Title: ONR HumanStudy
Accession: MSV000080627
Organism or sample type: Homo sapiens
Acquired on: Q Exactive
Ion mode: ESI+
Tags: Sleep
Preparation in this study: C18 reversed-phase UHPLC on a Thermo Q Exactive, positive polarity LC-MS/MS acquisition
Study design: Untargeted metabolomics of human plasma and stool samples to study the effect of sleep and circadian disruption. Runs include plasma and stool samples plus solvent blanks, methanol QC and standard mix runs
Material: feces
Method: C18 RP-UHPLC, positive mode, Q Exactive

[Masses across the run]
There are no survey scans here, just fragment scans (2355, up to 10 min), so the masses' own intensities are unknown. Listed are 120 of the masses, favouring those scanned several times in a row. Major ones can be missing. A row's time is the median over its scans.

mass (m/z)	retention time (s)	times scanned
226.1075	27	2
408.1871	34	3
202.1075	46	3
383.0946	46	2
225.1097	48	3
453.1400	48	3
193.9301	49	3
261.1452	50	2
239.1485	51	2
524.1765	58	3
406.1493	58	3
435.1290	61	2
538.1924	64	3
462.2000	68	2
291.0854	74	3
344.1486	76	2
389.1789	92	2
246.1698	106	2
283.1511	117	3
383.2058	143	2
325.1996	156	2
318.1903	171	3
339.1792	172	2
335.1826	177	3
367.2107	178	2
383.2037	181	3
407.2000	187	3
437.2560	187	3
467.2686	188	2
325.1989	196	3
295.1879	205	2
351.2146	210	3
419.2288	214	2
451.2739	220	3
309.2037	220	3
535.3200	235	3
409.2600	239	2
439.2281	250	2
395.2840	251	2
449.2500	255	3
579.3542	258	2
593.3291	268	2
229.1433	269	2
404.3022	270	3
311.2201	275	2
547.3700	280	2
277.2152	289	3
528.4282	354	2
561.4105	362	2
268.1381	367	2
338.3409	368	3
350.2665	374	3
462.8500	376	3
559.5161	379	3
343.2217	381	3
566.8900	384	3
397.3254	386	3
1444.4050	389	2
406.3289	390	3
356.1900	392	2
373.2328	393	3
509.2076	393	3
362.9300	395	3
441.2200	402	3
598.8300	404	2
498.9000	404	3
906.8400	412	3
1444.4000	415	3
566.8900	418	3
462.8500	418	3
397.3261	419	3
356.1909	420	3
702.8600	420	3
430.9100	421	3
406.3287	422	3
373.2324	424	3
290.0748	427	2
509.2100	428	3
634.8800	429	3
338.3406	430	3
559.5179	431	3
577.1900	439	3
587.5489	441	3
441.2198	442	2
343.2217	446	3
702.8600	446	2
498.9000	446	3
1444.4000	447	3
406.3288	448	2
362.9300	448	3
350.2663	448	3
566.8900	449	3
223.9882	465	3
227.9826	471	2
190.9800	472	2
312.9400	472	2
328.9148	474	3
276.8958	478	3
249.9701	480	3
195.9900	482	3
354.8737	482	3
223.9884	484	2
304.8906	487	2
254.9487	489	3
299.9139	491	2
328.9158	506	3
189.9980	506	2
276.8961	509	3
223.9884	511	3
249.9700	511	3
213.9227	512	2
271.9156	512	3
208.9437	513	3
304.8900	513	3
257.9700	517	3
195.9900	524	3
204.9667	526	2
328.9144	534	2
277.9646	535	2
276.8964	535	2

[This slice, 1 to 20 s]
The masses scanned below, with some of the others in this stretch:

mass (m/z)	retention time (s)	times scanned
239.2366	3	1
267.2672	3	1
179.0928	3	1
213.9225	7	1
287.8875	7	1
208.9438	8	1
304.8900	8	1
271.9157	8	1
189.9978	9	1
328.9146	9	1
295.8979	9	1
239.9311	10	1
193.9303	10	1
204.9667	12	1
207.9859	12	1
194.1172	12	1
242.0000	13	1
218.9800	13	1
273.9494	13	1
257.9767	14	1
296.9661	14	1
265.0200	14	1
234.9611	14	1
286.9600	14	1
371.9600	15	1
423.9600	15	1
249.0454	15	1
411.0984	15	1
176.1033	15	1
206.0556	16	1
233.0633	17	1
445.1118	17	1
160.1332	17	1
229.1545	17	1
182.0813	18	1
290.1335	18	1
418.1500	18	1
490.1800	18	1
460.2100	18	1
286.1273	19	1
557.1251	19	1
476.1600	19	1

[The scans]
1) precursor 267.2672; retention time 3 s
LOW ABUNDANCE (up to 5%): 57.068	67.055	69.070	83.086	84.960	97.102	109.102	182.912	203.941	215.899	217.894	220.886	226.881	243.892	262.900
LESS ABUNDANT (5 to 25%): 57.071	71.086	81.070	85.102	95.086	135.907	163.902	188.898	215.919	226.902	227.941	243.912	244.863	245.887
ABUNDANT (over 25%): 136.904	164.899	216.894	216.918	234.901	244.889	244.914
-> Ion formula probably C18H35O+. Some main peaks are unassigned, so the spectrum may be mixed.

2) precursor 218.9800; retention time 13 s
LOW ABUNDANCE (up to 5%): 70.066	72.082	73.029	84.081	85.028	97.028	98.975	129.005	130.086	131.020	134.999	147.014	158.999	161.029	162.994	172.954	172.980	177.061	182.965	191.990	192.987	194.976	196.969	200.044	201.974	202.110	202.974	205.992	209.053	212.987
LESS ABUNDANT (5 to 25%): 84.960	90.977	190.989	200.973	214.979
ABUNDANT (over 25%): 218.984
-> Reads as iron adduct ion (FeC9H9NS+). A better scan would help confirm this.

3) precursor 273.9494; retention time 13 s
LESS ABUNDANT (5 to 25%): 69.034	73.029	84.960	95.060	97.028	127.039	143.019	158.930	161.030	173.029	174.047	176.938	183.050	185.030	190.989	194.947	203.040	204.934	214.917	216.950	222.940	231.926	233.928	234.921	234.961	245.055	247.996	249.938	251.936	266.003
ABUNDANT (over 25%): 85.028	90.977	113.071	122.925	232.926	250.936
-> Reads as inorganic or metal-containing ion. A better scan would help confirm this.

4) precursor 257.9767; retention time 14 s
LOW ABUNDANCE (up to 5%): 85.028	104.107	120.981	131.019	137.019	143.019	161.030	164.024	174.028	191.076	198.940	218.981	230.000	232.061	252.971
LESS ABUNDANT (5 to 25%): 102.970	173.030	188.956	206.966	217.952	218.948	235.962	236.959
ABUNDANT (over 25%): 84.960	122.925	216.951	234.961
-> Reads as inorganic or metal-containing ion.

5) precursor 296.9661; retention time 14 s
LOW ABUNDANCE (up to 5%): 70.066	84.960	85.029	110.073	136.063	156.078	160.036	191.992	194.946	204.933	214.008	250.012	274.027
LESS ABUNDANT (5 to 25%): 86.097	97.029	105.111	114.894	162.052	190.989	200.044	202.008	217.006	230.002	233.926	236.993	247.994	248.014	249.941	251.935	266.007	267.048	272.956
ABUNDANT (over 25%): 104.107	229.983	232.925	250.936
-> Reads as inorganic or metal-containing ion. A better scan would help confirm this.

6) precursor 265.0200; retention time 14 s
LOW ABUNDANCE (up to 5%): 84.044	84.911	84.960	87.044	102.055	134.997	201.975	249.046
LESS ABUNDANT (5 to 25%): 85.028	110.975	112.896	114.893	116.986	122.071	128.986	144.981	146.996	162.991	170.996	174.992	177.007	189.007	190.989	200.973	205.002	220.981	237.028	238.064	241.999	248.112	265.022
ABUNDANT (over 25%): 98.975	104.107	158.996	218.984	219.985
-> Reads as calcium adduct ion (CaC5H14O8Na+). A better scan would help confirm this.

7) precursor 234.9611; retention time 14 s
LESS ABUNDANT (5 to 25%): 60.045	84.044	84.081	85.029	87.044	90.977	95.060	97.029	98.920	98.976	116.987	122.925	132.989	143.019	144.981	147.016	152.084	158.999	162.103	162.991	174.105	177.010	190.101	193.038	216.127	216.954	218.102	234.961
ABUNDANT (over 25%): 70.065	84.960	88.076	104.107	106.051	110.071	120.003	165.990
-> Reads as inorganic or metal-containing ion. A better scan would help confirm this.

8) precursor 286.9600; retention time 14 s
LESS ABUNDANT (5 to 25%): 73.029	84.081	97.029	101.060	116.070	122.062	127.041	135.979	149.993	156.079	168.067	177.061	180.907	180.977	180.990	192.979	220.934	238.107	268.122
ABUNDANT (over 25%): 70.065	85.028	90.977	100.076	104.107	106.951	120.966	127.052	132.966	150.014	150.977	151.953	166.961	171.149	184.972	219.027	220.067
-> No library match. No confident formula. Small ions: 85.028 C4H5O2+, 84.081 C5H10N+, 73.029 C3H5O2+, 70.065 C4H8N+. Possible markers: 84.081 (lysine or pipecolate immonium), 70.065 (proline immonium).

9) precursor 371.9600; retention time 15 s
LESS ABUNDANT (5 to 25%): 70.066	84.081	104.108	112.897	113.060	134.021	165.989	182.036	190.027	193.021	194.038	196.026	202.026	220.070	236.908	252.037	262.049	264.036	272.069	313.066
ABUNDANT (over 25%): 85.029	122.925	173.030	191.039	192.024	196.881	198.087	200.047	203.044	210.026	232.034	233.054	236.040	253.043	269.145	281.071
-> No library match. No confident formula. Small ions: 104.108 C5H14NO+, 85.029 C4H5O2+, 84.081 C5H10N+, 70.066 C4H8N+. Possible markers: 104.108 (choline), 84.081 (lysine or pipecolate immonium), 70.066 (proline immonium).

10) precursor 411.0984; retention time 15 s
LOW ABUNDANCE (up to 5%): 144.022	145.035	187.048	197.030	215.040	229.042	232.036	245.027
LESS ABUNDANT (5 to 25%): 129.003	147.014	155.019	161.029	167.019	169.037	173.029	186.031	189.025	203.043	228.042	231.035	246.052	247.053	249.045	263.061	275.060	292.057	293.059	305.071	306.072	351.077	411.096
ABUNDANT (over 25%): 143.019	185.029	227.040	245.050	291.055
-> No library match. Candidate ion formulas, none certain: C19H20N2NaO5S+ 0.09. Precursor loses C6H10O5 to 249.045, C6H12O6 to 231.035.

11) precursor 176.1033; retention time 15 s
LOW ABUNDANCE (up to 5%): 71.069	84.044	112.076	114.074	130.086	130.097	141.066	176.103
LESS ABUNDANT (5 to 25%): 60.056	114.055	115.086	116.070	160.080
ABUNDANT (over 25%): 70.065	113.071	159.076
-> Citrulline, C6H13N3O3, [M+H]+, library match (level 2). SMILES C(N)(=O)NCCCC(N)C(=O)O. (Organic acids and derivatives > Carboxylic acids and derivatives).
Annotated peaks:
- 70.065 C4H8N+
- 113.071 C5H9N2O+ loss of CH5NO2
- 114.055 C5H8NO2+ loss of CH6N2O
- 115.086 C5H11N2O+ loss of CH3NO2
- 116.070 C5H10NO2+ from *CCCC(N)C(=O)O
- 130.097 C5H12N3O+ loss of CH2O2
- 141.066 C6H9N2O2+ loss of H2O + NH3
- 159.076 C6H11N2O3+ loss of NH3
- 176.103 precursor

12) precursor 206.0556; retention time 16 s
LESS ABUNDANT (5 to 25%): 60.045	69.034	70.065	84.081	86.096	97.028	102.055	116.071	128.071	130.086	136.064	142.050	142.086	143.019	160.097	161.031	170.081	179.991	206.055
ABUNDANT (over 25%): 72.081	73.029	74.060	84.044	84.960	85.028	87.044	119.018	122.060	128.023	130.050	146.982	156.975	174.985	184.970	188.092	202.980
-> The ion is C5H14NNaO4P+. Another ion of the same compound would help confirm this.

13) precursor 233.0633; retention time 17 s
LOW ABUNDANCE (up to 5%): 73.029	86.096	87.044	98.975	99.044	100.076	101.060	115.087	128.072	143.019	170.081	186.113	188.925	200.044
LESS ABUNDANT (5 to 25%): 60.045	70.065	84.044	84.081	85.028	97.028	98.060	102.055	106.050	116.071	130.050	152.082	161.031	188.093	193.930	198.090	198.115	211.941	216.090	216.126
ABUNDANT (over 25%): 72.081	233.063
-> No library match. No confident formula. Small ions: 130.050 C5H8NO3+, 102.055 C4H8NO2+, 87.044 C4H7O2+, 84.044 C4H6NO+, 73.029 C3H5O2+, 70.065 C4H8N+, 60.045 C2H6NO+. Possible markers: 84.044 (glutamate or glutamine fragment), 70.065 (proline immonium).

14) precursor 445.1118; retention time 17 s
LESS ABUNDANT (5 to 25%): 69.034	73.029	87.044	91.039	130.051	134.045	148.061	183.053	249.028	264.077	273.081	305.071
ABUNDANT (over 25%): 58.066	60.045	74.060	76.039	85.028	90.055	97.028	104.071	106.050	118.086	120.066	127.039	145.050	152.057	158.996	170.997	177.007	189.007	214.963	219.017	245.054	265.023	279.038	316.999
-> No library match. Candidate ion formulas, none certain: C14H25N2O12S+ 0.23. Small ions: 120.066 C4H10NO3+, 118.086 C5H12NO2+, 106.050 C3H8NO3+, 104.071 C4H10NO2+, 91.039 C3H7O3+, 90.055 C3H8NO2+, 87.044 C4H7O2+, 85.028 C4H5O2+, 76.039 C2H6NO2+, 74.060 C3H8NO+, 73.029 C3H5O2+, 60.045 C2H6NO+, 58.066 C3H8N+.

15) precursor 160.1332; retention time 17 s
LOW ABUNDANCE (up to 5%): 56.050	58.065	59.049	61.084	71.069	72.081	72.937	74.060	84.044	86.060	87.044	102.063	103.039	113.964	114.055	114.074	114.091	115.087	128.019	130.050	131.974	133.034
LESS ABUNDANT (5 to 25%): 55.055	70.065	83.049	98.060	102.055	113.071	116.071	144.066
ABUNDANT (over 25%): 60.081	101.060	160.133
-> The ion is C8H18NO2+.
Annotated peaks:
- 55.055 C4H7+
- 60.081 C3H10N+
- 70.065 C4H8N+ loss of C4H10O2
- 74.060 C3H8NO+ loss of C5H10O
- 83.049 C5H7O+
- 84.044 C4H6NO+
- 87.044 C4H7O2+ loss of C4H11N
- 98.060 C5H8NO+
- 101.060 C5H9O2+ loss of C3H9N
- 102.055 C4H8NO2+ loss of C4H10
- 114.091 C6H12NO+ loss of C2H6O
- 116.071 C5H10NO2+ loss of C3H8
- 160.133 precursor

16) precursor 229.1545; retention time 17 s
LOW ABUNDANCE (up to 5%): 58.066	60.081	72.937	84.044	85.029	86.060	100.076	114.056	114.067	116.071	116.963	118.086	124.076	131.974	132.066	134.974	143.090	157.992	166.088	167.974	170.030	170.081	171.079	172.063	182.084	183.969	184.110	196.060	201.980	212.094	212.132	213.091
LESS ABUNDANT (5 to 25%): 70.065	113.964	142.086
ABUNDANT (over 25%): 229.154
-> Ion formula probably C11H21N2O3+.
Annotated peaks:
- 58.066 C3H8N+
- 60.081 C3H10N+
- 70.065 C4H8N+
- 84.044 C4H6NO+
- 85.029 C4H5O2+
- 86.060 C4H8NO+
- 100.076 C5H10NO+
- 114.056 C5H8NO2+
- 116.071 C5H10NO2+
- 118.086 C5H12NO2+
- 124.076 C7H10NO+
- 132.066 C5H10NO3+ loss of C6H11N
- 142.086 C7H12NO2+ loss of C4H9NO
- 170.081 C8H12NO3+ loss of C3H9N
- 229.154 precursor

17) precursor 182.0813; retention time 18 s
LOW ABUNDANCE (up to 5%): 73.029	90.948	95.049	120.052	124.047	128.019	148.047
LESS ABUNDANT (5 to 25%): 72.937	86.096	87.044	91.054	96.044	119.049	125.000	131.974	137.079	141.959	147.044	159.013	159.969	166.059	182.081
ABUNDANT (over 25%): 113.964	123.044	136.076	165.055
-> Likely Tyrosine, NC(Cc1ccc(O)cc1)C(=O)O (C9H11NO3, [M+H]+).
Possible structures for C9H11NO3 [M+H]+ (probability):
- Tyrosine, NC(Cc1ccc(O)cc1)C(=O)O 0.76
- none of these 0.24
Annotated peaks:
- 87.044 C4H7O2+ loss of C5H5NO
- 91.054 C7H7+ benzyl/tropylium
- 96.044 C5H6NO+ loss of C4H6O2
- 119.049 C8H7O+ loss of CH5NO2
- 123.044 C7H7O2+ loss of C2H5NO
- 136.076 C8H10NO+ tyrosine immonium
- 147.044 C9H7O2+ loss of H2O + NH3
- 165.055 C9H9O3+ loss of NH3
- 182.081 precursor

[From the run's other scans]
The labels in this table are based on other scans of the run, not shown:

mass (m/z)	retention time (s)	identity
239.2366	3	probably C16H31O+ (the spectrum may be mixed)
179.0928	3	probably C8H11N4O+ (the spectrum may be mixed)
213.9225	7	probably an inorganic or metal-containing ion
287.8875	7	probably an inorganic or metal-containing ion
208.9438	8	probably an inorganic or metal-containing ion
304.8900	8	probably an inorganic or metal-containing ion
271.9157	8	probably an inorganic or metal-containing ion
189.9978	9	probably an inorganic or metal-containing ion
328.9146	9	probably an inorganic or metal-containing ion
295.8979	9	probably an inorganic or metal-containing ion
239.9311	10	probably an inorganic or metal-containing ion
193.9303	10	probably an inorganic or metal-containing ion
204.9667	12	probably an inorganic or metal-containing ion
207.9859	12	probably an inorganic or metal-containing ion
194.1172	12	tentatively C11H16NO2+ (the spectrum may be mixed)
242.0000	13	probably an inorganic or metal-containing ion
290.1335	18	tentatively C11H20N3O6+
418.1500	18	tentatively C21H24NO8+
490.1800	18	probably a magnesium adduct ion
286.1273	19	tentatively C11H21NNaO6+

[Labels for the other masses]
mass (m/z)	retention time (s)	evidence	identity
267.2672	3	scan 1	tentatively C18H35O+ (the spectrum may be mixed)
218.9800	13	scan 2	probably an iron adduct ion
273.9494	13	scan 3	probably an inorganic or metal-containing ion
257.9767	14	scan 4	probably an inorganic or metal-containing ion
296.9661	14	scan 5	probably an inorganic or metal-containing ion
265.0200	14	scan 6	probably a calcium adduct ion
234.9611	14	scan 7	probably an inorganic or metal-containing ion
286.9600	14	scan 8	unassigned
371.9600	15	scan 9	unassigned
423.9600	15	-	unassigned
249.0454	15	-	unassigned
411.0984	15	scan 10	unassigned
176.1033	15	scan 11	putatively Citrulline, C6H13N3O3 [M+H]+
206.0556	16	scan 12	probably C5H14NNaO4P+
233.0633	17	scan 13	unassigned
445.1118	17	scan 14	unassigned
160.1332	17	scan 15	C8H18NO2+
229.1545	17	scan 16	tentatively C11H21N2O3+
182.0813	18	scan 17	likely Tyrosine, C9H11NO3 [M+H]+
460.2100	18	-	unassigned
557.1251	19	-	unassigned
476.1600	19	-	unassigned